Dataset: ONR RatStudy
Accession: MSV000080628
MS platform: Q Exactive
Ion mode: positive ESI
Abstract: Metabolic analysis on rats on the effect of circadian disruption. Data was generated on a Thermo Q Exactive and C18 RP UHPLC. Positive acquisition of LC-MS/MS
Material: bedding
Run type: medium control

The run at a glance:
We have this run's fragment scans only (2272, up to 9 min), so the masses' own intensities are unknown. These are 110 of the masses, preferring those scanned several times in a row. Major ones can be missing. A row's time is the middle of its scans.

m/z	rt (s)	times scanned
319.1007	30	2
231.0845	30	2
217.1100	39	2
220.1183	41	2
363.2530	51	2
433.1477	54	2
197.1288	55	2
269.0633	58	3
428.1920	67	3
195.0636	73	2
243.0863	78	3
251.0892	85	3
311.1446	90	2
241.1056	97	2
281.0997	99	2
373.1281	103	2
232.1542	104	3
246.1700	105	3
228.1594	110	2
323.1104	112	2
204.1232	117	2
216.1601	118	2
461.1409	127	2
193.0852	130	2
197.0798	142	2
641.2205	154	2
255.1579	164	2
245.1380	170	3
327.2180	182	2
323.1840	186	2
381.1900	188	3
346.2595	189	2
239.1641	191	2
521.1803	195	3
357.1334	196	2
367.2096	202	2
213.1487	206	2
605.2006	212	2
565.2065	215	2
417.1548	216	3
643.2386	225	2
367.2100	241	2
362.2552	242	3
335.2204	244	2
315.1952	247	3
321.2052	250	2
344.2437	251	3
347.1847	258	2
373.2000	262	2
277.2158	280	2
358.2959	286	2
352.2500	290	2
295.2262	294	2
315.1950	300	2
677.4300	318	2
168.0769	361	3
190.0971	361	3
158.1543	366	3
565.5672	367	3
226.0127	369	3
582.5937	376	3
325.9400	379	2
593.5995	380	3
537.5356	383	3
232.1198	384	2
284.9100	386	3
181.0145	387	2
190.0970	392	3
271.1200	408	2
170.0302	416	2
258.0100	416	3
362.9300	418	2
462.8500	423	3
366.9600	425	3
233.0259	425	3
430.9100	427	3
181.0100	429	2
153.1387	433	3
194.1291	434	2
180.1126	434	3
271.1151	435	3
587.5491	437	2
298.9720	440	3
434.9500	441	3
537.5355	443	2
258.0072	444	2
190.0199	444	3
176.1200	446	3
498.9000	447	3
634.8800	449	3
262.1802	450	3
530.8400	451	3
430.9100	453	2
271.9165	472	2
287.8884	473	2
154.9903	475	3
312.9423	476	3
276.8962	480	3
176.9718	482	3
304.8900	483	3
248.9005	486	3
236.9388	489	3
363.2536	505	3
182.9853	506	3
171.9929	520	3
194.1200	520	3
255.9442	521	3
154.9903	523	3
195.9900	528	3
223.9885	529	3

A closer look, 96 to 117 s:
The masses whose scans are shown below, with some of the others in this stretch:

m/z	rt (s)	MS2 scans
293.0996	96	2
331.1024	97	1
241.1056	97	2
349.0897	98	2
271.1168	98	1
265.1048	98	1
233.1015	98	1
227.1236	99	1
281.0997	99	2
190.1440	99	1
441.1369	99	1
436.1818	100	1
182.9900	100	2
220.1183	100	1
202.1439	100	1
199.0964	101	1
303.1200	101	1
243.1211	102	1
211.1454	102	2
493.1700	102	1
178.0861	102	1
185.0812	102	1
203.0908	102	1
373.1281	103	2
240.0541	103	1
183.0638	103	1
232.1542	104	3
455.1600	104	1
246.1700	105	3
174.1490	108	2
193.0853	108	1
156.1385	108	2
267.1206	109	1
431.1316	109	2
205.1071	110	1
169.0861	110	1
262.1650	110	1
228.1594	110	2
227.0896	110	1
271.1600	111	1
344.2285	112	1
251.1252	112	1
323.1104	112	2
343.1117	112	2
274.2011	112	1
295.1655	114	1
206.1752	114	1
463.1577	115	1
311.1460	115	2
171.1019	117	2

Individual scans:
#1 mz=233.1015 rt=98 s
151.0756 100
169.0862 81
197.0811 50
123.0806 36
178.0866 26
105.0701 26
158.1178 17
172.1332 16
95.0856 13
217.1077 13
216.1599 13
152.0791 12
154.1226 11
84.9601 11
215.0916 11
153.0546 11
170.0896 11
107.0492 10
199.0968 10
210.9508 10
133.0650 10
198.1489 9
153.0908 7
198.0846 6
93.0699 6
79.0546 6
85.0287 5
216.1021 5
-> Likely formula C10H16O6 ([M+H]+, ion C10H17O6+).
Fragment ions:
215.0916 C10H15O5+
197.0811 C10H13O4+
169.0862 C9H13O3+
153.0908 C9H13O2+
153.0546 C8H9O3+
151.0756 C9H11O2+
133.0650 C9H9O+
123.0806 C8H11O+
107.0492 C7H7O+
105.0701 C8H9+
95.0856 C7H11+
93.0699 C7H9+
85.0287 C4H5O2+
79.0546 C6H7+

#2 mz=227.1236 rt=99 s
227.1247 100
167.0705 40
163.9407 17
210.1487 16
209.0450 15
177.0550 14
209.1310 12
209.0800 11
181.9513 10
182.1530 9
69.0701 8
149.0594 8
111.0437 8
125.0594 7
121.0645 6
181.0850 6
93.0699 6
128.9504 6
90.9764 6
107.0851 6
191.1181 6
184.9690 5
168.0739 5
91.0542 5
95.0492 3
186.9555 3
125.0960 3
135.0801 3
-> Tentative composition C10H20NaO4+. The call may need more than this one scan. Some main peaks are unassigned, so the spectrum may be mixed.

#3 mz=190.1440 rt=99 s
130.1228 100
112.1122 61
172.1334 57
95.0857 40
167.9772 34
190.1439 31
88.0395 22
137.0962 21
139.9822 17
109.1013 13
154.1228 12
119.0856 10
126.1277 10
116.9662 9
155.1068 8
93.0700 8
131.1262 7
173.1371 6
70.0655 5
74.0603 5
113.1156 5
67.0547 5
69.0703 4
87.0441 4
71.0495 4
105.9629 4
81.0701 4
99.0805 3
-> Likely formula C9H19NO3 ([M+H]+, ion C9H20NO3+).
Fragment ions:
190.1439 C9H20NO3+ (precursor)
172.1334 C9H18NO2+
155.1068 C9H15O2+
154.1228 C9H16NO+
137.0962 C9H13O+
130.1228 C7H16NO+
126.1277 C8H16N+
119.0856 C9H11+
112.1122 C7H14N+
109.1013 C8H13+
95.0857 C7H11+
93.0700 C7H9+
88.0395 C3H6NO2+
87.0441 C4H7O2+
74.0603 C3H8NO+
71.0495 C4H7O+
70.0655 C4H8N+
69.0703 C5H9+
67.0547 C5H7+
Structure candidates for C9H19NO3 [M+H]+, most likely first:
CCCCCC(O)C(N)CC(=O)O (in silico): 0.13
not listed: 0.87

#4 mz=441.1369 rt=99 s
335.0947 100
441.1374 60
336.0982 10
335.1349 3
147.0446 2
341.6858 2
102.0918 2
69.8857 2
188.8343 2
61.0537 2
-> Likely formula C18H26O11 ([M+Na]+, ion C18H26NaO11+).
Fragment ions:
441.1374 C18H26NaO11+ (precursor)
335.0947 C11H20NaO10+

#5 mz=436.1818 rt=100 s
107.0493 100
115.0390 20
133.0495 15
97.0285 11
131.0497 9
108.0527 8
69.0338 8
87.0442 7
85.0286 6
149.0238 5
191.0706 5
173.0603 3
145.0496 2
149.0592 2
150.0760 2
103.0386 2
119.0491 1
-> Appears at about the same time as scan 4, and together they fit one molecule, C18H26O11, as [M+Na]+ there and [M+NH4]+ here. The ion is then C18H30NO11+.
Fragment ions:
191.0706 C11H11O3+
173.0603 C11H9O2+
150.0760 C5H12NO4+
149.0592 C9H9O2+
145.0496 C6H9O4+
133.0495 C5H9O4+
131.0497 C9H7O+
119.0491 C8H7O+
115.0390 C5H7O3+
107.0493 C7H7O+
103.0386 C4H7O3+
97.0285 C5H5O2+
87.0442 C4H7O2+
85.0286 C4H5O2+
69.0338 C4H5O+

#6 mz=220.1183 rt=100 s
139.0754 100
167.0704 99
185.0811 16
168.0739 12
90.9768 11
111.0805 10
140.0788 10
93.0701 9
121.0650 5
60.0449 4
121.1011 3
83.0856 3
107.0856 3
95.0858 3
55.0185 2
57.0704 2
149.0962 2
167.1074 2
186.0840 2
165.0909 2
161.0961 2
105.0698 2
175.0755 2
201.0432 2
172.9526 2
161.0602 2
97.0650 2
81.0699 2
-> Likely formula C9H14O5 ([M+NH4]+, ion C9H18NO5+).
Fragment ions:
185.0811 C9H13O4+
167.0704 C9H11O3+
139.0754 C8H11O2+
121.0650 C8H9O+
111.0805 C7H11O+
93.0701 C7H9+
Structure candidates for C9H14O5 [M+NH4]+, most likely first:
4-oxononanedioic acid, O=C(O)CCCCC(=O)CCC(=O)O: 0.05
5-oxononanedioic acid, O=C(O)CCCC(=O)CCCC(=O)O: 0.05
not listed: 0.90

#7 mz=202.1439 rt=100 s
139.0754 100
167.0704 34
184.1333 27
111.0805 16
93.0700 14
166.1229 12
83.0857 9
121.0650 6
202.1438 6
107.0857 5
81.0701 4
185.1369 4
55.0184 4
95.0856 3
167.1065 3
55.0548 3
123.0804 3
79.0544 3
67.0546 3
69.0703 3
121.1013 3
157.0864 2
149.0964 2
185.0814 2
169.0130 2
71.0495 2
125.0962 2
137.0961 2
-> Composition C10H20NO3+; not identified further.
Fragment ions:
202.1438 C10H20NO3+ (precursor)
184.1333 C10H18NO2+
166.1229 C10H16NO+
139.0754 C8H11O2+
121.0650 C8H9O+
111.0805 C7H11O+
107.0857 C8H11+
93.0700 C7H9+
83.0857 C6H11+
81.0701 C6H9+

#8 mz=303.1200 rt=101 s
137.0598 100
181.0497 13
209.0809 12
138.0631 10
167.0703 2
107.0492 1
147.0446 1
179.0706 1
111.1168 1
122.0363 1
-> Likely formula C17H18O5 ([M+H]+, ion C17H19O5+).
Fragment ions:
209.0809 C11H13O4+
181.0497 C9H9O4+
137.0598 C8H9O2+

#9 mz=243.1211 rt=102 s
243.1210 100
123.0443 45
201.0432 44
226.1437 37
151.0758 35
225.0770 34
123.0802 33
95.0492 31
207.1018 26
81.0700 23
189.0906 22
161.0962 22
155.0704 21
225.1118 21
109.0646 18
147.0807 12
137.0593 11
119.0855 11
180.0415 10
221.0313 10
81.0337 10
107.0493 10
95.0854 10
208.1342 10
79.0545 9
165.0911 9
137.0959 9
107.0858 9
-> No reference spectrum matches. No formula scored well. Neutral losses: H2O to 225.1118, 3 H2O to 189.0906. Small ions: 119.0855 C9H11+, 107.0858 C8H11+, 95.0854 C7H11+, 81.0700 C6H9+, 79.0545 C6H7+.

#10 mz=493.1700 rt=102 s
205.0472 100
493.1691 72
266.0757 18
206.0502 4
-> Likely formula C22H30O11 ([M+Na]+, ion C22H30NaO11+).
Fragment ions:
493.1691 C22H30NaO11+ (precursor)
266.0757 C11H15NaO6+•
205.0472 C9H10NaO4+
Structure candidates for C22H30O11 [M+Na]+, most likely first:
COc1cc(C(O)C(CO)Oc2c(OC)cc(C(O)C(O)CO)cc2OC)cc(OC)c1O (in silico): 0.18
not listed: 0.82

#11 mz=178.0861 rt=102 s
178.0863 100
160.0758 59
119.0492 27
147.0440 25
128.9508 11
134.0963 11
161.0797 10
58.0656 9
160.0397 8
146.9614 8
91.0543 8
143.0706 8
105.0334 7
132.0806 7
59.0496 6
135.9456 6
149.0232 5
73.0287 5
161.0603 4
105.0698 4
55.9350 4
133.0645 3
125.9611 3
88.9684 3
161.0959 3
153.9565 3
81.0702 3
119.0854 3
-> Composition C10H12NO2+; not identified further.
Fragment ions:
178.0863 C10H12NO2+ (precursor)
161.0603 C10H9O2+
160.0758 C10H10NO+
147.0440 C9H7O2+
134.0963 C9H12N+
133.0645 C9H9O+
132.0806 C9H10N+
119.0854 C9H11+
119.0492 C8H7O+
105.0698 C8H9+
105.0334 C7H5O+
91.0543 C7H7+
81.0702 C6H9+
73.0287 C3H5O2+
59.0496 C3H7O+
58.0656 C3H8N+

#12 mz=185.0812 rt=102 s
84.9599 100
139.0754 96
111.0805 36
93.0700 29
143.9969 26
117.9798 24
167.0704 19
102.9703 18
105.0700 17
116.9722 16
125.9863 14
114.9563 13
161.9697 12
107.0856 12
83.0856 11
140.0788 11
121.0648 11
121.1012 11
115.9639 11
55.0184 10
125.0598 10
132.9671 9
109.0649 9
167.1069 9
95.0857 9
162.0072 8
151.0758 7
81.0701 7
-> Elutes with scan 6, and the two masses fit one molecule, C9H14O5, as [M+NH4]+ there and [M+H-H2O]+ here. That would make the ion C9H13O4+.

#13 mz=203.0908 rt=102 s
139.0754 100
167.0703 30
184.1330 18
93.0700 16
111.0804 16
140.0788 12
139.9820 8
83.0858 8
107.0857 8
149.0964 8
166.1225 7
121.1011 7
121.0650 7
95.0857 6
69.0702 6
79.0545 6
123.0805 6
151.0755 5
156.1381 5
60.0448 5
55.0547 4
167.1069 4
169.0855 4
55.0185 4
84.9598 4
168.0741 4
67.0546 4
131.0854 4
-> Appears at about the same time as scan 6, and together they fit one molecule, C9H14O5, as [M+NH4]+ there and [M+H]+ here. That would make the ion C9H15O5+.
Fragment ions:
167.0703 C9H11O3+
139.0754 C8H11O2+
123.0805 C8H11O+
121.0650 C8H9O+
111.0804 C7H11O+
107.0857 C8H11+
95.0857 C7H11+
93.0700 C7H9+
83.0858 C6H11+
79.0545 C6H7+
69.0702 C5H9+
55.0547 C4H7+
55.0185 C3H3O+

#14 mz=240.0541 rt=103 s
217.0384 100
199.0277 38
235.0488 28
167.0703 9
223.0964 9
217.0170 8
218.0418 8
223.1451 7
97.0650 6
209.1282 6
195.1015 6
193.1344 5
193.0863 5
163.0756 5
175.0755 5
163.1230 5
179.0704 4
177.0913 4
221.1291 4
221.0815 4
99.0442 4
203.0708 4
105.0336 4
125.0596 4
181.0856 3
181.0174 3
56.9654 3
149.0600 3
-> Reads as metal adduct ion.

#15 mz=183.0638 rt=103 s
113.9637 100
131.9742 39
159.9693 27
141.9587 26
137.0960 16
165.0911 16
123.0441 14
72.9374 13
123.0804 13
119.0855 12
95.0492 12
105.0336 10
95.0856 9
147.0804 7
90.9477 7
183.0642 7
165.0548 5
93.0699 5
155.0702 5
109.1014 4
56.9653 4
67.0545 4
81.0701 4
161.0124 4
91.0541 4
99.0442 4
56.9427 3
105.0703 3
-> Likely formula C9H10O4 ([M+H]+, ion C9H11O4+). Some main peaks are unassigned, so the spectrum may be mixed.

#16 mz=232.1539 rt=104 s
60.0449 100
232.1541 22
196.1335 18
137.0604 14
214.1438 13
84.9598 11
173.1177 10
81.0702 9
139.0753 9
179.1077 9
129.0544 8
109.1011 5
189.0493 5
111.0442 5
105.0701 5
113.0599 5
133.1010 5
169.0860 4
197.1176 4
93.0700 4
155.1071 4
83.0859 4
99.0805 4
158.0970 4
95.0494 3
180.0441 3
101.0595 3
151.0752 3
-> Composition C11H22NO4+; not identified further.
Fragment ions:
232.1541 C11H22NO4+ (precursor)
214.1438 C11H20NO3+
197.1176 C11H17O3+
196.1335 C11H18NO2+
179.1077 C11H15O2+
173.1177 C9H17O3+
169.0860 C9H13O3+
139.0753 C8H11O2+
137.0604 C8H9O2+
133.1010 C10H13+
129.0544 C6H9O3+
113.0599 C6H9O2+
111.0442 C6H7O2+
109.1011 C8H13+
105.0701 C8H9+
81.0702 C6H9+
60.0449 C2H6NO+

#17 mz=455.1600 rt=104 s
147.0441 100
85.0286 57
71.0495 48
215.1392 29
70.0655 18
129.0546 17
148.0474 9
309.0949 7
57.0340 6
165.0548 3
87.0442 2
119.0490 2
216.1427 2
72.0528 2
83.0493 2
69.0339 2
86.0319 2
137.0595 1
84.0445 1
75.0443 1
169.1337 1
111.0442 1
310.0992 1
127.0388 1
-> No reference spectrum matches. Ranked ion formulas (unconfirmed): C27H23N2O5+ 0.17; C19H27N4O7S+ 0.08. Small ions: 85.0286 C4H5O2+, 71.0495 C4H7O+, 70.0655 C4H8N+, 57.0340 C3H5O+.

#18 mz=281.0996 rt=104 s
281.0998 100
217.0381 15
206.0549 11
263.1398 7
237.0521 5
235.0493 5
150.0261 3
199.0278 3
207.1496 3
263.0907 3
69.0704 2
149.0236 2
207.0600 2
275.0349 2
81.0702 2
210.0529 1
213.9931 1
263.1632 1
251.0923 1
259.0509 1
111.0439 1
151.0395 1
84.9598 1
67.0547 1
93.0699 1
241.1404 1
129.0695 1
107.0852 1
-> Composition C12H18NaO6+; not identified further. This scan alone may not settle the call.

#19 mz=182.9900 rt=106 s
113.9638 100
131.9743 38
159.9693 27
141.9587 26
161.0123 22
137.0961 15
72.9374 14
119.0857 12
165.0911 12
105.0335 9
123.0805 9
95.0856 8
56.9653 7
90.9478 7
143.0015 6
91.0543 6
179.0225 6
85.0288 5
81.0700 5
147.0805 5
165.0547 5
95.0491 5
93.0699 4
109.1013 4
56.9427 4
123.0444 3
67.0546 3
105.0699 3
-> Reads as inorganic or metal-containing ion. This scan alone may not settle the call.

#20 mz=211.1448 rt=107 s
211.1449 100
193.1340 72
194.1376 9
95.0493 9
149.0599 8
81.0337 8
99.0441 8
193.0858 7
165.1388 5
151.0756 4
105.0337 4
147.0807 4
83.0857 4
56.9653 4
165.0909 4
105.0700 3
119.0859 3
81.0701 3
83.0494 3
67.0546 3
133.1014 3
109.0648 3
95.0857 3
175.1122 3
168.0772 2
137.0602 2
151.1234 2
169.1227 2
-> Likely formula C11H18N2O2 ([M+H]+, ion C11H19N2O2+).
Fragment ions:
211.1449 C11H19N2O2+ (precursor)
193.1340 C11H17N2O+
165.1388 C10H17N2+
165.0909 C10H13O2+
151.0756 C9H11O2+
147.0807 C10H11O+
119.0859 C9H11+
105.0700 C8H9+
105.0337 C7H5O+
99.0441 C5H7O2+
95.0493 C6H7O+
83.0857 C6H11+
83.0494 C5H7O+
81.0701 C6H9+
81.0337 C5H5O+
Structure candidates for C11H18N2O2 [M+H]+, most likely first:
8-(1H-imidazol-5-yl)octanoic acid, O=C(O)CCCCCCCc1cnc[nH]1: 0.21
not listed: 0.79

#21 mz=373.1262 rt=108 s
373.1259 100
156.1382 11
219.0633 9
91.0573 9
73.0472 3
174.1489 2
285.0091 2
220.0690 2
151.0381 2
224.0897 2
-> Tentative composition C18H22NaO7+. This ion alone may not settle the call.

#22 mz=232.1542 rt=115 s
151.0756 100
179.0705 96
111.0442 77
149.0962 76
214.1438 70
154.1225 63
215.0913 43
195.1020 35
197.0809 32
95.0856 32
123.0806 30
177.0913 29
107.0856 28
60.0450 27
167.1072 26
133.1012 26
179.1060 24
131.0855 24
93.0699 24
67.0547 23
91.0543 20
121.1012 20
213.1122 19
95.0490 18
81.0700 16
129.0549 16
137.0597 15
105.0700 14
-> Tentative composition C11H22NO4+.
Fragment ions:
214.1438 C11H20NO3+
179.1060 C11H15O2+
167.1072 C10H15O2+
154.1225 C9H16NO+
151.0756 C9H11O2+
149.0962 C10H13O+
137.0597 C8H9O2+
133.1012 C10H13+
131.0855 C10H11+
129.0549 C6H9O3+
123.0806 C8H11O+
121.1012 C9H13+
111.0442 C6H7O2+
107.0856 C8H11+
105.0700 C8H9+
95.0856 C7H11+
95.0490 C6H7O+
93.0699 C7H9+
91.0543 C7H7+
81.0700 C6H9+
67.0547 C5H7+

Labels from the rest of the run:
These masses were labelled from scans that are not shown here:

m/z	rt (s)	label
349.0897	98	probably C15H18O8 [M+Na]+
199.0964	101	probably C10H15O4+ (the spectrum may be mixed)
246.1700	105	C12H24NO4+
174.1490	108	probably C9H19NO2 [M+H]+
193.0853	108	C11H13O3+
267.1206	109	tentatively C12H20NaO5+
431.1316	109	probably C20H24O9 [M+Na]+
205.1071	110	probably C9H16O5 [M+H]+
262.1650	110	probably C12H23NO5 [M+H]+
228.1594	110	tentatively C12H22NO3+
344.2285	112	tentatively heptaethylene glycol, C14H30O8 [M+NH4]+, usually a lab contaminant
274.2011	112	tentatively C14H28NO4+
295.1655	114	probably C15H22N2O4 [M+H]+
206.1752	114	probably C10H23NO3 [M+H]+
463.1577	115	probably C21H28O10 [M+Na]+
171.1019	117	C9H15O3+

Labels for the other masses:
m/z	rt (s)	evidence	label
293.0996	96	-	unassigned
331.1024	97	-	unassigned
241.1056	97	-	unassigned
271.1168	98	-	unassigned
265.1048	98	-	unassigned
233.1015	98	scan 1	probably C10H16O6 [M+H]+
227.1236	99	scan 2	tentatively C10H20NaO4+ (the spectrum may be mixed)
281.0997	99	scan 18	probably C12H18NaO6+
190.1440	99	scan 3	probably C9H19NO3 [M+H]+
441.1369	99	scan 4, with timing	probably [M+Na]+ of the molecule that gives 436.1818 (C18H26O11)
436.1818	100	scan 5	probably C18H26O11 [M+NH4]+
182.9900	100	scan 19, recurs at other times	probably an inorganic or metal-containing ion (perhaps background, or a peak's tail)
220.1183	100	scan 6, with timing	probably [M+NH4]+ of the molecule that gives 203.0908 (C9H14O5)
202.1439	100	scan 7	C10H20NO3+
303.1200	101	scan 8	probably C17H18O5 [M+H]+
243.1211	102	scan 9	unassigned
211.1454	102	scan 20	probably C11H18N2O2 [M+H]+
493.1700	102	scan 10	probably C22H30O11 [M+Na]+
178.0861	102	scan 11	C10H12NO2+
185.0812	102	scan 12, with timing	probably [M+H-H2O]+ of the molecule that gives 203.0908 (C9H14O5)
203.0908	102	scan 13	probably C9H14O5 [M+H]+
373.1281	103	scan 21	tentatively C18H22NaO7+
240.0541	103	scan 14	probably a metal adduct ion
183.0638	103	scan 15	probably C9H10O4 [M+H]+ (the spectrum may be mixed)
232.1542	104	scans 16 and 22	C11H22NO4+
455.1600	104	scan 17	unassigned
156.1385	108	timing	probably [M+H-H2O]+ of the molecule that gives 174.1490 (C9H19NO2)
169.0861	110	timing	probably [M+H-2H2O]+ of the molecule that gives 205.1071 (C9H16O5)
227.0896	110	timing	probably [M+Na]+ of the molecule that gives 205.1071 (C9H16O5)
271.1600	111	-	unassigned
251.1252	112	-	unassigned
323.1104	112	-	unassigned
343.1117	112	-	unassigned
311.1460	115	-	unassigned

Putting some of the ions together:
- At 100 s, 2 masses probably come from one molecule, C18H26O11: 436.1818 [M+NH4]+ and 441.1369 [M+Na]+.
- At 102 s, 3 masses probably come from one molecule, C9H14O5: 203.0908 [M+H]+, 220.1183 [M+NH4]+ and 185.0812 [M+H-H2O]+.
- At 108 s, 2 masses probably come from one molecule, C9H19NO2: 174.1490 [M+H]+ and 156.1385 [M+H-H2O]+.
- At 110 s, 3 masses probably come from one molecule, C9H16O5: 205.1071 [M+H]+, 227.0896 [M+Na]+ and 169.0861 [M+H-2H2O]+.